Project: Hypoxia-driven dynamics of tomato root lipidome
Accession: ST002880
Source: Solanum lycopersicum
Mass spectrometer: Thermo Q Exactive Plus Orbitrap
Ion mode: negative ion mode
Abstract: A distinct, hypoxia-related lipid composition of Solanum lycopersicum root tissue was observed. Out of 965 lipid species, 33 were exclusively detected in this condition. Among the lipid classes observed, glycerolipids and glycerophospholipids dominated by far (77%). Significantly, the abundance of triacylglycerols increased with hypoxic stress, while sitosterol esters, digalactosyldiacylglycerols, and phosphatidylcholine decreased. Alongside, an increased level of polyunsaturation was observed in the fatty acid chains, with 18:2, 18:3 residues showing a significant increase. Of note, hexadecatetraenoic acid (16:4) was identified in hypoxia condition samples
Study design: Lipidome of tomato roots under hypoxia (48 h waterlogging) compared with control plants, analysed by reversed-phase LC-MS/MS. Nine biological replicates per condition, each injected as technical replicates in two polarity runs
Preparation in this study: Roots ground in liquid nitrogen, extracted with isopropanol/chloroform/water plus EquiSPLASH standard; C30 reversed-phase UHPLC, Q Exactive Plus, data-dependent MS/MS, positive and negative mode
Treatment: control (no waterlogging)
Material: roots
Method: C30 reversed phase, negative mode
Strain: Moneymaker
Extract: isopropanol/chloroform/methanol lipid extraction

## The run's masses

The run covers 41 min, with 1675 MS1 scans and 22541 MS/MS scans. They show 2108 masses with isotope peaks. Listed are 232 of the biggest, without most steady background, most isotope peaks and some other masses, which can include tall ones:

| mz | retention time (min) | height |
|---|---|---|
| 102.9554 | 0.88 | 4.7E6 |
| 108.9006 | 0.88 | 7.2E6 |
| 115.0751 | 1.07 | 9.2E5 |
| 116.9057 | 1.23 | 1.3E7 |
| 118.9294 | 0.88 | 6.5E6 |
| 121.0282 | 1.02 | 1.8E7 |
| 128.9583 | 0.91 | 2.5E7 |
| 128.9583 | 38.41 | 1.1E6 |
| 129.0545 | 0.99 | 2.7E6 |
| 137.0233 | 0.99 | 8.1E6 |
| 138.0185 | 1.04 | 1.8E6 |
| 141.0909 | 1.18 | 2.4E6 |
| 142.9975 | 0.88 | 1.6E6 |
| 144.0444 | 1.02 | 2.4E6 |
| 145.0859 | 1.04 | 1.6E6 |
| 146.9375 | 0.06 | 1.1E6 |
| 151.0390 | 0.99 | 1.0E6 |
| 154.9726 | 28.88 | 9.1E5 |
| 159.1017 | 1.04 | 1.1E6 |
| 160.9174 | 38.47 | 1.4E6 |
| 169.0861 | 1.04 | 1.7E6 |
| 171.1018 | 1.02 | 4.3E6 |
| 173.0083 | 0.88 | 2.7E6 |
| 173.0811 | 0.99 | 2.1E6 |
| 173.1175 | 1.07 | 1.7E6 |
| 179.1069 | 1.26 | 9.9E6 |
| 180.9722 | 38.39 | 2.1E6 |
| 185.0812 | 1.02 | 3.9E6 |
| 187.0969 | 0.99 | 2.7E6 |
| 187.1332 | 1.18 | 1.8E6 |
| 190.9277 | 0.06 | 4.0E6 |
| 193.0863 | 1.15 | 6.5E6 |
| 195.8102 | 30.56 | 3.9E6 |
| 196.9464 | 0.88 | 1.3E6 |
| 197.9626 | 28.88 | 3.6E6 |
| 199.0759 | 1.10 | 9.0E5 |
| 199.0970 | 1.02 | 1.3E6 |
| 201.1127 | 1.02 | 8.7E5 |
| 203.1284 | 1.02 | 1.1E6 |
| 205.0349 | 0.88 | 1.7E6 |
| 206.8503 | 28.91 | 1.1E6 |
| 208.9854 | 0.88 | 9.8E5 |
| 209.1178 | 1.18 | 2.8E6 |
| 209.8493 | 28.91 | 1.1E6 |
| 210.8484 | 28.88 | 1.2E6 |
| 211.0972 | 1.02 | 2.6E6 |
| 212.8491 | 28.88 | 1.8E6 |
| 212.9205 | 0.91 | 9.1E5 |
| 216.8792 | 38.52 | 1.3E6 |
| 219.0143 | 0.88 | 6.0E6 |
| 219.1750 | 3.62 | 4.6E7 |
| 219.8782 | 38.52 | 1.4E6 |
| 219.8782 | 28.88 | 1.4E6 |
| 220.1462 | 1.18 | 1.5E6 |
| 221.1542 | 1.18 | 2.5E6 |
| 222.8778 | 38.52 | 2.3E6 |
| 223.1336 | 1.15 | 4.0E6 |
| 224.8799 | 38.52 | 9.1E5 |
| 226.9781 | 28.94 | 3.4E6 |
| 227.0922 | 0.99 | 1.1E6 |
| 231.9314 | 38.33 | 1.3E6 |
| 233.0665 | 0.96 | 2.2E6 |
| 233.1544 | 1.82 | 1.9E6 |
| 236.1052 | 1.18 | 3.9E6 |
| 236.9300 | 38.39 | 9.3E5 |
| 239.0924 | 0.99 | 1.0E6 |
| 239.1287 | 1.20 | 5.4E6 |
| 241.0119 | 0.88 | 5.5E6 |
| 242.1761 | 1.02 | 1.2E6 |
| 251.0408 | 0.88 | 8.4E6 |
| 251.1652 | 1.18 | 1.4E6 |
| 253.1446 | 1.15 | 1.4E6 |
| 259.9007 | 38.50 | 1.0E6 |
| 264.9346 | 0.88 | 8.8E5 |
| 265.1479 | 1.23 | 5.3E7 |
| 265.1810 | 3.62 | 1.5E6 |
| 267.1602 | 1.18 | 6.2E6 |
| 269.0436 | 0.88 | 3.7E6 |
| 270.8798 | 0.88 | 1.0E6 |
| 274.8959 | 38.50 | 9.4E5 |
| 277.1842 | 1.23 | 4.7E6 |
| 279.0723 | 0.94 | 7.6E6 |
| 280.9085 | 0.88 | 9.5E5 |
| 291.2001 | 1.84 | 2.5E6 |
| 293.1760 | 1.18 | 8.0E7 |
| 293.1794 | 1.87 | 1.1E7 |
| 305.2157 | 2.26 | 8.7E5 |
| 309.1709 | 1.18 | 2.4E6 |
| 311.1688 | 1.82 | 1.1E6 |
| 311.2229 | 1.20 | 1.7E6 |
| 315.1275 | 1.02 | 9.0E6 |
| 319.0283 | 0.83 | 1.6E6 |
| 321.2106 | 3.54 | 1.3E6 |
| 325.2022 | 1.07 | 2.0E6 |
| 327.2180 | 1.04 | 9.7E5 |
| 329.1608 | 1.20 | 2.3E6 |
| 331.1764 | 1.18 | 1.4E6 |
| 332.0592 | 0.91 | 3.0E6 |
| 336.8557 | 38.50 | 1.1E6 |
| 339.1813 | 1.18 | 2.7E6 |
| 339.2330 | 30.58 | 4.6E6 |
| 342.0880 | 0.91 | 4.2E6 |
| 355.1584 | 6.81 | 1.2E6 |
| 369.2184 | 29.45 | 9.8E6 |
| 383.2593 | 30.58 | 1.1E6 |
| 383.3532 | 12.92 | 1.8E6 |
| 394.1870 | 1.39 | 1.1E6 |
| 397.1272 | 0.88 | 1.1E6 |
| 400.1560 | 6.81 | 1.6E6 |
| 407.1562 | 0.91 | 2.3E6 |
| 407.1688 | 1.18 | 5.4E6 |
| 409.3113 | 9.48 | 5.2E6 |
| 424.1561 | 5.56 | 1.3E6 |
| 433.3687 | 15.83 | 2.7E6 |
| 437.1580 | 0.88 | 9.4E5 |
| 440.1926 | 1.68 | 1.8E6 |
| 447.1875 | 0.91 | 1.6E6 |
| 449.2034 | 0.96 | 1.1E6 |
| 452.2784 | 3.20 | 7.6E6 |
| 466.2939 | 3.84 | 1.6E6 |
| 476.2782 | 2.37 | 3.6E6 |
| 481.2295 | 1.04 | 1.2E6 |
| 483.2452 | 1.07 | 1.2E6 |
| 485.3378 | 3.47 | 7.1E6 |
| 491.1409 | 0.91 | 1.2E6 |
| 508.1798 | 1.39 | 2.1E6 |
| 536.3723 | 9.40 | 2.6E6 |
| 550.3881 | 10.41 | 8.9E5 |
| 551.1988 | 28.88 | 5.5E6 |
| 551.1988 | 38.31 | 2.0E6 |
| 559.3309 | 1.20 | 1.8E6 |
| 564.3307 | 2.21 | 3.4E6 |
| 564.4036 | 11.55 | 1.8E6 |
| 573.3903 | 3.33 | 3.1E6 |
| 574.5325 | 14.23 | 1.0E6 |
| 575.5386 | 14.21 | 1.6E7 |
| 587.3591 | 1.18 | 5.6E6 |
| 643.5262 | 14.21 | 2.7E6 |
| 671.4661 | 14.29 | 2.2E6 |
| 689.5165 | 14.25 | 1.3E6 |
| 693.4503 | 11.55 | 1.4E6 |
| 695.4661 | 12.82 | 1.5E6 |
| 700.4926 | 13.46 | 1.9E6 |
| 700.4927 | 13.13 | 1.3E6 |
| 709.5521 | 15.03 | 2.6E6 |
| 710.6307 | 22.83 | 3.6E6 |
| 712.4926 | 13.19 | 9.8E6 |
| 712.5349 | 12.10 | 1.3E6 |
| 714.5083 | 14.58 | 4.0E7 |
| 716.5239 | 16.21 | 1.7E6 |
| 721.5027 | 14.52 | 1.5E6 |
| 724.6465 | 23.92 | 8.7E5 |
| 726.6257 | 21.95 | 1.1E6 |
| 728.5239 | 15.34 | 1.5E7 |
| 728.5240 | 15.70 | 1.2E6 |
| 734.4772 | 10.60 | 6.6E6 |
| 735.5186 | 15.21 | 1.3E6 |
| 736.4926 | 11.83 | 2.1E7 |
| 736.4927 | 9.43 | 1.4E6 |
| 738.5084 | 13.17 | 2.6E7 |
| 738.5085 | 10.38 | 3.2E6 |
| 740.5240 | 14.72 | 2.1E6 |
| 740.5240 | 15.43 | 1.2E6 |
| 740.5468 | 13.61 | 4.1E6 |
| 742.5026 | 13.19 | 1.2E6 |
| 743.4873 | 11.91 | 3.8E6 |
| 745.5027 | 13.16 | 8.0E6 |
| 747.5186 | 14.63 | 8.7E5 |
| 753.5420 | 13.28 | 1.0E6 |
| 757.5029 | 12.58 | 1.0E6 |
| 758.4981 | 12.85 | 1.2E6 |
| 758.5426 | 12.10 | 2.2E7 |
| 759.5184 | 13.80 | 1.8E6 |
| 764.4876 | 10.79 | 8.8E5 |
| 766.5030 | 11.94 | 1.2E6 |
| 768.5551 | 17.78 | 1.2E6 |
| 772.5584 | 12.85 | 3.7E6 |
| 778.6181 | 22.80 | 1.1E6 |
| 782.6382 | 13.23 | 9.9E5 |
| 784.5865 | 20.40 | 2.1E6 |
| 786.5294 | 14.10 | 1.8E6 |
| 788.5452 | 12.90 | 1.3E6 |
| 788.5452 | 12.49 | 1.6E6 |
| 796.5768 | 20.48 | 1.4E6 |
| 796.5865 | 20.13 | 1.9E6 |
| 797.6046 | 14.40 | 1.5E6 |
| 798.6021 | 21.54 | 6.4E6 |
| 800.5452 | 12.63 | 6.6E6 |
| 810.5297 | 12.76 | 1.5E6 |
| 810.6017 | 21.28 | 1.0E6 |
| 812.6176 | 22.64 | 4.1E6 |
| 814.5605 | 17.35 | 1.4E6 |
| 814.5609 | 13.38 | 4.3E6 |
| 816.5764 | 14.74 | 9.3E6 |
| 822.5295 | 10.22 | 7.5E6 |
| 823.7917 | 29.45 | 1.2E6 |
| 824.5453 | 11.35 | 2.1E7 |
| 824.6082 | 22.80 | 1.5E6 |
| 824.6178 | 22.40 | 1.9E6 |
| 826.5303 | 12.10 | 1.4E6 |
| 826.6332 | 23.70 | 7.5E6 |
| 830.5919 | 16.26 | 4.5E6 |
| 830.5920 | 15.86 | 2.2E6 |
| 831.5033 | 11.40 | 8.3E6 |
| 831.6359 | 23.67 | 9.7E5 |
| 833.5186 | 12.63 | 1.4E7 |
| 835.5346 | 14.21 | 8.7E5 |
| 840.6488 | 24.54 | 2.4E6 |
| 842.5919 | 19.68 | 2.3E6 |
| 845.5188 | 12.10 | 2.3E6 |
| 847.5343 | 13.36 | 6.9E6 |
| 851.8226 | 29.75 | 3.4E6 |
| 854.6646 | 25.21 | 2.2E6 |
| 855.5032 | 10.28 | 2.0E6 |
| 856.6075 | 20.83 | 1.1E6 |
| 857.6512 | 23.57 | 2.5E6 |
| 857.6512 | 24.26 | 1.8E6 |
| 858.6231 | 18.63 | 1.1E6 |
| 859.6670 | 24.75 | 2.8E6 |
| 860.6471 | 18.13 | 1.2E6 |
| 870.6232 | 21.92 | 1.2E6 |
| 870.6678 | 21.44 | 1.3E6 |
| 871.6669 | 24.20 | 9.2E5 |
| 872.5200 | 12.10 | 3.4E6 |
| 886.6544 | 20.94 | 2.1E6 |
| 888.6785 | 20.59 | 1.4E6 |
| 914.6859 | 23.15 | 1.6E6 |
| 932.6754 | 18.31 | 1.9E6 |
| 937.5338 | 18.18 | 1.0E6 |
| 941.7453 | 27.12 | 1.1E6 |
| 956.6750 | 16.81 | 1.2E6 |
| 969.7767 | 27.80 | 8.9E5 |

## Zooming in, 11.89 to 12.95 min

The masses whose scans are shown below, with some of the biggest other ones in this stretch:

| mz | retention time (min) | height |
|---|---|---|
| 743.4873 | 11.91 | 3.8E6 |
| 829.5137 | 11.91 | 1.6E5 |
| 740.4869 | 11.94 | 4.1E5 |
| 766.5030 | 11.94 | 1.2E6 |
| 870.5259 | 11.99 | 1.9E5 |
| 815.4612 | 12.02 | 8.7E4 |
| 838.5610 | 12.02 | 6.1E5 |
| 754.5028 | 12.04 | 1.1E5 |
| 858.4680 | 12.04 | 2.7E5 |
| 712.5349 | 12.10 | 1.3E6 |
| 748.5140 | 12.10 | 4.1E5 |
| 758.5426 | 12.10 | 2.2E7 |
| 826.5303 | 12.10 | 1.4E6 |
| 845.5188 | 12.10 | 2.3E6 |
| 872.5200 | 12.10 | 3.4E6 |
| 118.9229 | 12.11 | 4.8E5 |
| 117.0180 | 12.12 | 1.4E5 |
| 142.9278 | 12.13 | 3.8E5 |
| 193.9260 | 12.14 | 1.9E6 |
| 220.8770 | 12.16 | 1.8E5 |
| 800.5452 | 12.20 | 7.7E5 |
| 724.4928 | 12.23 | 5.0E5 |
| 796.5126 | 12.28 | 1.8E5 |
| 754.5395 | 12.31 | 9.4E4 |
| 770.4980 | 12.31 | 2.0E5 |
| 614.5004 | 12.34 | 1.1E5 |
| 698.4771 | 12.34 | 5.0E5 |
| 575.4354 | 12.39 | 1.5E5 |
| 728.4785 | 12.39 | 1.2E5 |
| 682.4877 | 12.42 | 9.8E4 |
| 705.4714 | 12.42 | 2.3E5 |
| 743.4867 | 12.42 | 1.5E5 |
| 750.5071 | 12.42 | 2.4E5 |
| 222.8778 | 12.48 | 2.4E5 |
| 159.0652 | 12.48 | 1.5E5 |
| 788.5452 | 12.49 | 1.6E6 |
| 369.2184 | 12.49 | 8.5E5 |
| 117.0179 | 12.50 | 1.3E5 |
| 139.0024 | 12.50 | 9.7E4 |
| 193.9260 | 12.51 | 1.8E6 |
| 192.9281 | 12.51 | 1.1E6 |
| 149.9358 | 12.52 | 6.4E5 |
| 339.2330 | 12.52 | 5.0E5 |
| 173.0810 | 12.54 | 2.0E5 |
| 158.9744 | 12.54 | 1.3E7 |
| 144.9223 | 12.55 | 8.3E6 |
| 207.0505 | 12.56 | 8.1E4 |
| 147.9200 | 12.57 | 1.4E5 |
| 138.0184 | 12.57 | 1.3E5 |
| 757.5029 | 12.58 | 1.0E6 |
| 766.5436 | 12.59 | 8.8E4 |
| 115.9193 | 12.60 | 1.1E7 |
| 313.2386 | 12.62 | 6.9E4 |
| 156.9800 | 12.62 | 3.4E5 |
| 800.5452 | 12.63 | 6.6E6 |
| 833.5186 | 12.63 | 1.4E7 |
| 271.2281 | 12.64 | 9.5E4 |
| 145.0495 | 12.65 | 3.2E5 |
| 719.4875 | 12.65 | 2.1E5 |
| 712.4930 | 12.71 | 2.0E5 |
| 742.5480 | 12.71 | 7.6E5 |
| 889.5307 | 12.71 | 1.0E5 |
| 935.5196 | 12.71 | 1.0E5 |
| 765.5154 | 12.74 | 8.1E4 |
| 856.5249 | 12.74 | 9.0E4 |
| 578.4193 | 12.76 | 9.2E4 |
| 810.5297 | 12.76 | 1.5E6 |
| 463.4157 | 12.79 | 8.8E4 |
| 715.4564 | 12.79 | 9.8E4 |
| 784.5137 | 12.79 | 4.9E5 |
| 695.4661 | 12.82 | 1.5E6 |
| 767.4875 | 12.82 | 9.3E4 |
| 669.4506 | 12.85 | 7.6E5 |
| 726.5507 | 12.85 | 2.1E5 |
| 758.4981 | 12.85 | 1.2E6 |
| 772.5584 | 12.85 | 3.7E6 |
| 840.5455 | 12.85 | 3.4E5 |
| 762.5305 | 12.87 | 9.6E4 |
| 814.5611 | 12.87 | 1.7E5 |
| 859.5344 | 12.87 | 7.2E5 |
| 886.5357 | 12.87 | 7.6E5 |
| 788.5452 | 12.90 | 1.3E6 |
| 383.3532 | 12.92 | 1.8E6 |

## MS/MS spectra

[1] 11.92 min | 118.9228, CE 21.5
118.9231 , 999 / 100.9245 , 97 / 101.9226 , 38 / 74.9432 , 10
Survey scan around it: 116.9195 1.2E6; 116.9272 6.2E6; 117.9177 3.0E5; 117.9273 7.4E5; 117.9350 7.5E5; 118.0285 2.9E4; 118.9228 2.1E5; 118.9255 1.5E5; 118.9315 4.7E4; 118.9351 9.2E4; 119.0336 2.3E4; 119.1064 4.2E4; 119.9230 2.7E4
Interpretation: Reads as inorganic or metal-containing ion. This scan alone may not settle the call. The spectrum may be mixed.

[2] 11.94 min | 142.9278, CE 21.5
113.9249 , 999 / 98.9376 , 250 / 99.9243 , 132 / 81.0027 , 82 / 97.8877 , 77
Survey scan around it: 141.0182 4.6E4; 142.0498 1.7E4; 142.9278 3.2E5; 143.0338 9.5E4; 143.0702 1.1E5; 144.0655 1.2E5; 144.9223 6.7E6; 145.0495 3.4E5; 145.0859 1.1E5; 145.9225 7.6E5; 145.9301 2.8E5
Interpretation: Reads as inorganic or metal-containing ion.

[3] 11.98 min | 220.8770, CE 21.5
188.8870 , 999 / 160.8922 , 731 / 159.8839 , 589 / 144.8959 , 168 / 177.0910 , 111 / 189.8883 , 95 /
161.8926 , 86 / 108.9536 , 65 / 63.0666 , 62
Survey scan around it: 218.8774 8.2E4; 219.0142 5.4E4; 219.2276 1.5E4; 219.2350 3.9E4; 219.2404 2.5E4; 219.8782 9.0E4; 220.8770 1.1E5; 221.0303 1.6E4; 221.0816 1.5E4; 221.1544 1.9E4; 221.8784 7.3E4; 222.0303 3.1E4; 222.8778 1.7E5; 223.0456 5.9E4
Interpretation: Reads as inorganic or metal-containing ion.

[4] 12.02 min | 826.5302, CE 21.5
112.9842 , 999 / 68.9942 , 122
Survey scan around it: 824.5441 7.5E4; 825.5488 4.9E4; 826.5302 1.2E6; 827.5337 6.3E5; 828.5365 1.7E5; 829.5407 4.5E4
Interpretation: The ion is C42H77NNaO13-. This ion alone may not settle the call.

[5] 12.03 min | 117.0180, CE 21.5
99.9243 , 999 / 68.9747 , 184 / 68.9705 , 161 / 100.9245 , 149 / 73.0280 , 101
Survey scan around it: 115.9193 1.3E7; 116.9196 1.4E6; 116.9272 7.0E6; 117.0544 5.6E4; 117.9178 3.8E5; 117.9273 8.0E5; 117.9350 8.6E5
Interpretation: Reads as inorganic or metal-containing ion. The spectrum may be mixed.

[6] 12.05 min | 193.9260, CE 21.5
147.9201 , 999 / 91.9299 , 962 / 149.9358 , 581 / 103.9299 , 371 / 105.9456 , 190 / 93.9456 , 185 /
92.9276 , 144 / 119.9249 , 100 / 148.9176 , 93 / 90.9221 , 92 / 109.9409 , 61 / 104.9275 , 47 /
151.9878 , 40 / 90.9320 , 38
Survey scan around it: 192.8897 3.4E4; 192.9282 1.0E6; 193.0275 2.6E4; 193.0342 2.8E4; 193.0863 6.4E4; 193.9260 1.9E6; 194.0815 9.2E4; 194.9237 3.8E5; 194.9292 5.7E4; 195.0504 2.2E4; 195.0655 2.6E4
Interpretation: Reads as inorganic or metal-containing ion.

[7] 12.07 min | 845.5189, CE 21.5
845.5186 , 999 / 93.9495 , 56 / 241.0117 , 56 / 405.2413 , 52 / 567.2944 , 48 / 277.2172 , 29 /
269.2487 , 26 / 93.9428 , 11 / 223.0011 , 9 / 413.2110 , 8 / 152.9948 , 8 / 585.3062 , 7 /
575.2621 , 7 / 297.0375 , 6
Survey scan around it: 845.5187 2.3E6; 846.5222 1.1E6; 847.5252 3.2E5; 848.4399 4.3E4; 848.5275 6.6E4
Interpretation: The fragments point to phosphatidylinositol: PI 17:0_18:3, C44H79O13P, [M-H]-.
Peak formulas, by exact mass: 152.9948: C3H6O5P- | 223.0011: C6H8O7P- | 241.0117: C6H10O8P- | 269.2487: C17H33O2- | 277.2172: C18H29O2- | 297.0375: C9H14O9P- | 405.2413: C20H38O6P- | 413.2110: C28H29O3- | 567.2944: C26H48O11P- | 575.2621: C27H44O11P- | 845.5186: C44H78O13P- (precursor)

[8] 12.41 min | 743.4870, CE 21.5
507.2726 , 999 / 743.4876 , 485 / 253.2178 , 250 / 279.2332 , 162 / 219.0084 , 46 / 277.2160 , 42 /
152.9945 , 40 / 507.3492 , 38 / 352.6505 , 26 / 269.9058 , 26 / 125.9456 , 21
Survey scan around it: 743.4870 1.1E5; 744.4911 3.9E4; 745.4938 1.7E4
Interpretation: PG 16:1_18:2, C40H73O10P, [M-H]-; phosphatidylglycerol (or its isomer BMP) by its class-specific fragments. Chain lengths come from the fragments; sn-positions and double-bond positions are open.
Peak formulas, by exact mass: 253.2178: C16H29O2- | 279.2332: C18H31O2- | 507.2726: C24H44O9P- | 743.4876: C40H72O10P- (precursor)

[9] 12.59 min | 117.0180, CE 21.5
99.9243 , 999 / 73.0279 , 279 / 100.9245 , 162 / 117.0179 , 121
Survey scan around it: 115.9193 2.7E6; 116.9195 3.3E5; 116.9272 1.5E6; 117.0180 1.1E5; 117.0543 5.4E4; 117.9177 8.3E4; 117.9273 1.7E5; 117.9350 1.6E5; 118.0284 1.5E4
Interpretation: Reads as inorganic or metal-containing ion. The spectrum may be mixed.

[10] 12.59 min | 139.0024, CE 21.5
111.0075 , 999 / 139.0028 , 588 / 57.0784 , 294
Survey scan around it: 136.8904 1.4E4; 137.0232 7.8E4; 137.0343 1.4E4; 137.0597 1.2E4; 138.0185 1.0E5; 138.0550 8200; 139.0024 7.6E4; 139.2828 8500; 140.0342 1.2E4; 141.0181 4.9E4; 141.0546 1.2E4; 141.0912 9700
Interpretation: Reads as inorganic or metal-containing ion. This scan alone may not settle the call.

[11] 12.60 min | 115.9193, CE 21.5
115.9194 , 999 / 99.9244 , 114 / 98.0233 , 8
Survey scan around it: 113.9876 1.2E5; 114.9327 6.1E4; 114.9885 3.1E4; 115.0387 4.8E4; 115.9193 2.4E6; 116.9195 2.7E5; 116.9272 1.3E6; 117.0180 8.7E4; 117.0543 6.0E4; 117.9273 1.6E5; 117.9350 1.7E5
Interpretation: Reads as inorganic or metal-containing ion.

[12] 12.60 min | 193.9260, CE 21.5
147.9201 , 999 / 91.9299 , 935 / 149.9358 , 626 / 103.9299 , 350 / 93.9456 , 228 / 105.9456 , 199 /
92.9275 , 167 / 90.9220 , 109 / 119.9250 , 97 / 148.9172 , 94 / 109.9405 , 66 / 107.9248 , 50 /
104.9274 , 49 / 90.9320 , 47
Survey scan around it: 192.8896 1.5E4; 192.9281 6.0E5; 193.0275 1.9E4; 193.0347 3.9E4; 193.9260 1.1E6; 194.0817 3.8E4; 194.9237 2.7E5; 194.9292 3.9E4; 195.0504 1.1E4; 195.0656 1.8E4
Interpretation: Reads as inorganic or metal-containing ion.

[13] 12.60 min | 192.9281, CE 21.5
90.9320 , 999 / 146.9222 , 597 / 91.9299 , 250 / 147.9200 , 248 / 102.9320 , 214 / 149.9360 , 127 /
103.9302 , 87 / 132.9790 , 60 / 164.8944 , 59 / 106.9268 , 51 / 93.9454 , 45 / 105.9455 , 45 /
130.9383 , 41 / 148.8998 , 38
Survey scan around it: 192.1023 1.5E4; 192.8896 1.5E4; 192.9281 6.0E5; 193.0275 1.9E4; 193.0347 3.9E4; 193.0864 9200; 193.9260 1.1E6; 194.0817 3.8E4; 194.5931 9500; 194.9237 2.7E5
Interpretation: Reads as inorganic or metal-containing ion.

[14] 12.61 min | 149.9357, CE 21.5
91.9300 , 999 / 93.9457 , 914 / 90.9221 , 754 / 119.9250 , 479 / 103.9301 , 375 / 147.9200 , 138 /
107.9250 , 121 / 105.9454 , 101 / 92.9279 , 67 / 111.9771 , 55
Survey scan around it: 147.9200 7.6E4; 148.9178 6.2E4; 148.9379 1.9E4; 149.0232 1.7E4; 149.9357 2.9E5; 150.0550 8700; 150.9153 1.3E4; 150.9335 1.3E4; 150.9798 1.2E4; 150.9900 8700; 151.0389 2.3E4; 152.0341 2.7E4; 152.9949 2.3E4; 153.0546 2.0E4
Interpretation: Reads as inorganic or metal-containing ion.

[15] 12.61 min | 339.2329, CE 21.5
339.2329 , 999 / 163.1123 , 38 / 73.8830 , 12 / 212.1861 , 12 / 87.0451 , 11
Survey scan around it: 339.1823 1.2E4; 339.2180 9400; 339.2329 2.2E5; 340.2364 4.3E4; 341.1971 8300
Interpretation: Tentatively 2,2`-Methylenebis(6-tert-butyl-p-cresol), Cc1cc(Cc2cc(C)cc(C(C)(C)C)c2O)c(O)c(C(C)(C)C)c1 or a related isomer (C23H32O2, [M-H]-). Class: Benzene and substituted derivatives.
Ranked candidates for C23H32O2 [M-H]-: 0.48 2,2`-Methylenebis(6-tert-butyl-p-cresol), Cc1cc(Cc2cc(C)cc(C(C)(C)C)c2O)c(O)c(C(C)(C)C)c1 | 0.05 Cc1cc(O)c(C(C)(C)C)cc1Cc1cc(C(C)(C)C)c(O)cc1C | 0.05 Cc1ccc(Cc2ccc(C)c(C(C)(C)C)c2O)c(O)c1C(C)(C)C | 0.42 none of these
Peak formulas, by exact mass: 87.0451: C4H7O2- | 163.1123: C11H15O- (loss of C12H16O) | 339.2329: C23H31O2- (precursor)

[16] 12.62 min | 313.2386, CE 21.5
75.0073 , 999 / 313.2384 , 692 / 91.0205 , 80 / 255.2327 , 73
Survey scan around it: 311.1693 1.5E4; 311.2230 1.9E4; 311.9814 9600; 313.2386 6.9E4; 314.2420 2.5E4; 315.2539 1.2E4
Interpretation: C18H33O4-; most likely C18H34O4 as [M-H]-. No structure assigned.

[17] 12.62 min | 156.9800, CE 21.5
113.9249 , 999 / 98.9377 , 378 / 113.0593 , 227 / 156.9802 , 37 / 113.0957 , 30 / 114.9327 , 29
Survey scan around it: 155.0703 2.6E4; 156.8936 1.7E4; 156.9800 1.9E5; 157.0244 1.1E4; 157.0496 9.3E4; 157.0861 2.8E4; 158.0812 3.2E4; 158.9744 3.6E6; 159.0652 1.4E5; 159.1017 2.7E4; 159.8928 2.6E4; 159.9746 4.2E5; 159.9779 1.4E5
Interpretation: Reads as inorganic or metal-containing ion.

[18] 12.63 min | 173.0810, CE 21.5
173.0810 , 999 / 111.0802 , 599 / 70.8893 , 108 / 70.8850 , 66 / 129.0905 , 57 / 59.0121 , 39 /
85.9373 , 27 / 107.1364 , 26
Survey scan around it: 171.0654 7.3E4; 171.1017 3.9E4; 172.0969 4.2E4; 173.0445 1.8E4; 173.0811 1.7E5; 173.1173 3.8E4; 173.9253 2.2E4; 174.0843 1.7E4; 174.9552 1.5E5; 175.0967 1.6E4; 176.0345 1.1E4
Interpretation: Reads as inorganic or metal-containing ion. This scan alone may not settle the call.

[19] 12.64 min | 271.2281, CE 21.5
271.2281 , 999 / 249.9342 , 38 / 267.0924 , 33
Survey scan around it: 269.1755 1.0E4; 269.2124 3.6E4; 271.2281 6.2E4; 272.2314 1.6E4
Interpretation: Best ion formula, uncertain: C16H31O3-. This scan alone may not settle the call.

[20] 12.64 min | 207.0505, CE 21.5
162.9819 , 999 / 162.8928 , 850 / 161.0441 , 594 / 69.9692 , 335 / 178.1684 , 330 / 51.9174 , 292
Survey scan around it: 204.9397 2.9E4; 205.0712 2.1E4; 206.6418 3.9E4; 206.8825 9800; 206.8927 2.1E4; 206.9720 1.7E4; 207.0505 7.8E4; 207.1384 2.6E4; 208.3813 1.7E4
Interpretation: Reads as inorganic or metal-containing ion. The spectrum may be mixed.

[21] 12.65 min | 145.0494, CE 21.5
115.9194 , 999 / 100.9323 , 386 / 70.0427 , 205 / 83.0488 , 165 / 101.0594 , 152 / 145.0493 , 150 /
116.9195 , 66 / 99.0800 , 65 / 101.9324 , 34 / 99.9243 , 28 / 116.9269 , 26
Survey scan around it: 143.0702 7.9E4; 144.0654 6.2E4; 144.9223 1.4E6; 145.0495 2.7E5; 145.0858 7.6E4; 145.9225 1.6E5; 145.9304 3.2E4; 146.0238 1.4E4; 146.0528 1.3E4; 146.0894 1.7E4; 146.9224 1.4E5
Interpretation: Reads as inorganic or metal-containing ion. The spectrum may be mixed.

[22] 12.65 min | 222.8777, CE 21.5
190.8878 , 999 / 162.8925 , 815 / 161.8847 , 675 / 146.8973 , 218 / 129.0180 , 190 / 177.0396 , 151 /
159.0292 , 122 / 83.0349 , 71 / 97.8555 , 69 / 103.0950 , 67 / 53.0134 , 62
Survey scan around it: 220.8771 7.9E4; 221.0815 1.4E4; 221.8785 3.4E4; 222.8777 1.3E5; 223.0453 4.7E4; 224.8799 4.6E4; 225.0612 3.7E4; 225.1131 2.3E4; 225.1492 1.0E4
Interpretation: Reads as inorganic or metal-containing ion.

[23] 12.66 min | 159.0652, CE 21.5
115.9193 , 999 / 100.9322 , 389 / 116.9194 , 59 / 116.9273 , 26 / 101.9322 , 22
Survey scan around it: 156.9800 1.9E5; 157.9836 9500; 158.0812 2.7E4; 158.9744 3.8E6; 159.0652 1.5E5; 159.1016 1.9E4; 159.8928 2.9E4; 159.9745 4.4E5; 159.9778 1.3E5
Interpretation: Reads as inorganic or metal-containing ion. The spectrum may be mixed.

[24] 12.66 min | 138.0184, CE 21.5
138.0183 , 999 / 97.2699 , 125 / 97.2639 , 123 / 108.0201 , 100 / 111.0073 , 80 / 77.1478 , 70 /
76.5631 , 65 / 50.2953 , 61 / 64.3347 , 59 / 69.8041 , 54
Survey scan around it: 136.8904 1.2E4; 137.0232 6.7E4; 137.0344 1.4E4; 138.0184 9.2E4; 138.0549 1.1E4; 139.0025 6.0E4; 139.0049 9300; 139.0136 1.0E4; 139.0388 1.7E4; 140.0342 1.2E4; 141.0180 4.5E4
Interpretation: Reads as inorganic or metal-containing ion. This scan alone may not settle the call.

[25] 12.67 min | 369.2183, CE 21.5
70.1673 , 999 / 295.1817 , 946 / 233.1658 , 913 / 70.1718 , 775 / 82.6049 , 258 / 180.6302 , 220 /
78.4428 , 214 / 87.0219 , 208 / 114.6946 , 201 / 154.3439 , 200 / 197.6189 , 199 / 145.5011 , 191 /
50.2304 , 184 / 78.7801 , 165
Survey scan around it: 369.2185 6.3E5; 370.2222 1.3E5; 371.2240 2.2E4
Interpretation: Best ion formula, uncertain: C22H29N2O3-. This scan alone may not settle the call. Some main peaks are unassigned, so the spectrum may be mixed.

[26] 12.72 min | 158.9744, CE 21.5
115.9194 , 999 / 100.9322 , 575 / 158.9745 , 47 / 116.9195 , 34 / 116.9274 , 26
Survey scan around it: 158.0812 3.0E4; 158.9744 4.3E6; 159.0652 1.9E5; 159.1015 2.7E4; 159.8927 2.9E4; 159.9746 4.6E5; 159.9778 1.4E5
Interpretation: Reads as inorganic or metal-containing ion.

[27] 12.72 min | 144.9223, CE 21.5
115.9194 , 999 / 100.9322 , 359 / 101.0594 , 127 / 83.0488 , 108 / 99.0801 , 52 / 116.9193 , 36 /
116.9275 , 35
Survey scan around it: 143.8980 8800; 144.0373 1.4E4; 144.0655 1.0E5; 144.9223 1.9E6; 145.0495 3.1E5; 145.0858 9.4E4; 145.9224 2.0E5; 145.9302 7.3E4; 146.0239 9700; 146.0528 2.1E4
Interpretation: Reads as inorganic or metal-containing ion.

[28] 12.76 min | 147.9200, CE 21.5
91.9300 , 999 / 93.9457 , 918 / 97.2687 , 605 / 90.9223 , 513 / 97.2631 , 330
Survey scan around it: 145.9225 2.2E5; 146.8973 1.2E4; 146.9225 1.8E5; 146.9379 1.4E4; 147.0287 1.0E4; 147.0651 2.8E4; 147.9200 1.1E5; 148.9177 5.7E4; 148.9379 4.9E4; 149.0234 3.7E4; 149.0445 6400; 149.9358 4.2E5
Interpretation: Reads as inorganic or metal-containing ion. This scan alone may not settle the call.

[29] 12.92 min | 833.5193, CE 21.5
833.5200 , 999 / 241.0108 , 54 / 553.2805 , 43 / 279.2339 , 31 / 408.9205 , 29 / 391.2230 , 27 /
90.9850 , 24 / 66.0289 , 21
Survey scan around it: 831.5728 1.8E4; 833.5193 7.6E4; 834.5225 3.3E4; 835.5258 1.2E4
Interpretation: The ion is C43H78O13P-.

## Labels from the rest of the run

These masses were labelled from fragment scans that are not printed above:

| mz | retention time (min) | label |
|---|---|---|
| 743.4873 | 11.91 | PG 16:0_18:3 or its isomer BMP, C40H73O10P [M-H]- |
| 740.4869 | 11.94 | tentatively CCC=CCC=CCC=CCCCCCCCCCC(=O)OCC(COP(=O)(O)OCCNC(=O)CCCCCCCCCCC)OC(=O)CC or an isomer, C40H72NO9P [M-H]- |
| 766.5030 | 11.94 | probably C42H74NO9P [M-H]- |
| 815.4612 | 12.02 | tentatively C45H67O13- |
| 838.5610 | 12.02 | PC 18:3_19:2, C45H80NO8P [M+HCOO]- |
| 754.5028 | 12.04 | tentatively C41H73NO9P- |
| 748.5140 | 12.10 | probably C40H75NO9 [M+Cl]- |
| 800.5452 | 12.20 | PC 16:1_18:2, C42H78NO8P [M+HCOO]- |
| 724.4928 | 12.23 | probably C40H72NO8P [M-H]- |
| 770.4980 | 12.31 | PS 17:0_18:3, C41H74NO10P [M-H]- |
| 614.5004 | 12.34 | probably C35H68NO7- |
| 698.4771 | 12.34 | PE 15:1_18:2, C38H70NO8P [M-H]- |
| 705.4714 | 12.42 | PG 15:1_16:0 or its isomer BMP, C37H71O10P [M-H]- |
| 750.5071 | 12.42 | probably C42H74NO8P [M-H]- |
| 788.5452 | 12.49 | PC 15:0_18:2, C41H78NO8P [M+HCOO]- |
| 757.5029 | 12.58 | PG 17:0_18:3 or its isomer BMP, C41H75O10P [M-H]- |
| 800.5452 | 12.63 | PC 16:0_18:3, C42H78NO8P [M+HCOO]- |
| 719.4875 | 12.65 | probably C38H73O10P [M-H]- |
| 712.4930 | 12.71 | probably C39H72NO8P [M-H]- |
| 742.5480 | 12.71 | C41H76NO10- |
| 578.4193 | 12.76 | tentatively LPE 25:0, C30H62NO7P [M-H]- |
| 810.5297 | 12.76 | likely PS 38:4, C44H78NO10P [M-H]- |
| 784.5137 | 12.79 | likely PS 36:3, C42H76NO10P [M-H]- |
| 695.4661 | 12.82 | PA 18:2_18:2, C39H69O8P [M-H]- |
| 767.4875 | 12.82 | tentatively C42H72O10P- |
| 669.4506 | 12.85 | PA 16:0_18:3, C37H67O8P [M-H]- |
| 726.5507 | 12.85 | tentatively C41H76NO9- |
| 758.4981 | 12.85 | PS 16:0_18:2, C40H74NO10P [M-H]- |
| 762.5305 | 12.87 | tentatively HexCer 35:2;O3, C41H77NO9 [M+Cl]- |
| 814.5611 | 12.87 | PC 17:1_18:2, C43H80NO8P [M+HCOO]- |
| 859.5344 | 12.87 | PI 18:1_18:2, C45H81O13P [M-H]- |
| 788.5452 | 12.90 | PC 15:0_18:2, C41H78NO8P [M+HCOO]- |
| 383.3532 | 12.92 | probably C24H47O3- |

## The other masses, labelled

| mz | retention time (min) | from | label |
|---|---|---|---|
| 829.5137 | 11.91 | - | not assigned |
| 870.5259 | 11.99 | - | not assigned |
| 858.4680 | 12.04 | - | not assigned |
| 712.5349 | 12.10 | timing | probably [M-H]- of the molecule that gives 748.5140 (C40H75NO9) |
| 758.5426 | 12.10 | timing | probably [M+HCOO]- of the molecule that gives 748.5140 (C40H75NO9) |
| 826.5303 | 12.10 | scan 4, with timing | probably C42H77NNaO13-, though it may just be [M+CF3COO]- of the molecule that gives 748.5140 (C40H75NO9) |
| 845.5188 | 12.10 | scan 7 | PI 17:0_18:3, C44H79O13P [M-H]- |
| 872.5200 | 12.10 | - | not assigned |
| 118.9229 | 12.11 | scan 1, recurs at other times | probably an inorganic or metal-containing ion (perhaps background, or a peak's tail) |
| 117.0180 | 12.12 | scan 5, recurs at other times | probably an inorganic or metal-containing ion (perhaps background, or a peak's tail) |
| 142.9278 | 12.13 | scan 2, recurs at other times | probably an inorganic or metal-containing ion (perhaps background, or a peak's tail) |
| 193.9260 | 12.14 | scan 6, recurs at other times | probably an inorganic or metal-containing ion (perhaps background, or a peak's tail) |
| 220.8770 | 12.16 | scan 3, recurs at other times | probably an inorganic or metal-containing ion (perhaps background, or a peak's tail) |
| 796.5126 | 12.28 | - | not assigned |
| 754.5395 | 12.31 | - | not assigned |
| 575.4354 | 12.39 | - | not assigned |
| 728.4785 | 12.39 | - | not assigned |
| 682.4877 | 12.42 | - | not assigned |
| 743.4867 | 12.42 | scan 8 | PG 16:1_18:2 or its isomer BMP, C40H73O10P [M-H]- |
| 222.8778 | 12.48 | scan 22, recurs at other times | probably an inorganic or metal-containing ion (perhaps background, or a peak's tail) |
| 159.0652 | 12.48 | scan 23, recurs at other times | probably an inorganic or metal-containing ion (perhaps background, or a peak's tail) |
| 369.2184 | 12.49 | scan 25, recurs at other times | tentatively C22H29N2O3- (the spectrum may be mixed) (perhaps background, or a peak's tail) |
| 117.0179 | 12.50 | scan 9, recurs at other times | probably an inorganic or metal-containing ion (perhaps background, or a peak's tail) |
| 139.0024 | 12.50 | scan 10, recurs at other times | probably an inorganic or metal-containing ion (perhaps background, or a peak's tail) |
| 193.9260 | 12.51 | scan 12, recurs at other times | probably an inorganic or metal-containing ion (perhaps background, or a peak's tail) |
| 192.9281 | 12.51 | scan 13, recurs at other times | probably an inorganic or metal-containing ion (perhaps background, or a peak's tail) |
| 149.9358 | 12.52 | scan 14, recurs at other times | probably an inorganic or metal-containing ion (perhaps background, or a peak's tail) |
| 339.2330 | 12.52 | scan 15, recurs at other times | tentatively 2,2`-Methylenebis(6-tert-butyl-p-cresol) or an isomer, C23H32O2 [M-H]-, usually a lab contaminant (perhaps background, or a peak's tail) |
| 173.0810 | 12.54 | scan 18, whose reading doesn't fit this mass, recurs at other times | not assigned (perhaps background, or a peak's tail) |
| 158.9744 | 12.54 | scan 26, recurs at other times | probably an inorganic or metal-containing ion (perhaps background, or a peak's tail) |
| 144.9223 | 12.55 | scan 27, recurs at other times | probably an inorganic or metal-containing ion (perhaps background, or a peak's tail) |
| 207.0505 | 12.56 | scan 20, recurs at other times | probably an inorganic or metal-containing ion (perhaps background, or a peak's tail) |
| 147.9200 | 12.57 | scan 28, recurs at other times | probably an inorganic or metal-containing ion (perhaps background, or a peak's tail) |
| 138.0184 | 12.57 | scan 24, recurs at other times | probably an inorganic or metal-containing ion (perhaps background, or a peak's tail) |
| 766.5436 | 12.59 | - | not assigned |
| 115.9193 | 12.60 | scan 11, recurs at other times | probably an inorganic or metal-containing ion (perhaps background, or a peak's tail) |
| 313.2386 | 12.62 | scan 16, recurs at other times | probably C18H34O4 [M-H]- (perhaps background, or a peak's tail) |
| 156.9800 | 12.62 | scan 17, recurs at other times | probably an inorganic or metal-containing ion (perhaps background, or a peak's tail) |
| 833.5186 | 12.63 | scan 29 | probably C43H78O13P- |
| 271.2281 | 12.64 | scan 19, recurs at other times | tentatively C16H31O3- (perhaps background, or a peak's tail) |
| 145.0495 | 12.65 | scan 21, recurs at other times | probably an inorganic or metal-containing ion (perhaps background, or a peak's tail) |
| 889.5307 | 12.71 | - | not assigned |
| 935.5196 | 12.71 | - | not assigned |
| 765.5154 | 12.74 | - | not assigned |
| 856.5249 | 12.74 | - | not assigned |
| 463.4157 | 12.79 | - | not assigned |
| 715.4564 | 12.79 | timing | probably [M+HCOO]- of the molecule that gives 669.4506 (PA 16:0_18:3) |
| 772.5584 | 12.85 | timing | probably [M+HCOO]- of the molecule that gives 762.5305 (tentatively HexCer 35:2;O3) |
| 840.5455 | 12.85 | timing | probably [M+CF3COO]- of the molecule that gives 762.5305 (tentatively HexCer 35:2;O3) |
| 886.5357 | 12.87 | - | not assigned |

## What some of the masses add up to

- At 12.10 min, 3 masses probably come from one molecule, C40H75NO9: 748.5140 [M+Cl]-, 712.5349 [M-H]- and 758.5426 [M+HCOO]-.
- At 12.85 min, 2 masses probably come from one molecule, PA 16:0_18:3 (C37H67O8P): 669.4506 [M-H]- and 715.4564 [M+HCOO]-.
- At 12.87 min, 3 masses probably come from one molecule, tentatively HexCer 35:2;O3 (C41H77NO9): 762.5305 [M+Cl]-, 772.5584 [M+HCOO]- and 840.5455 [M+CF3COO]-.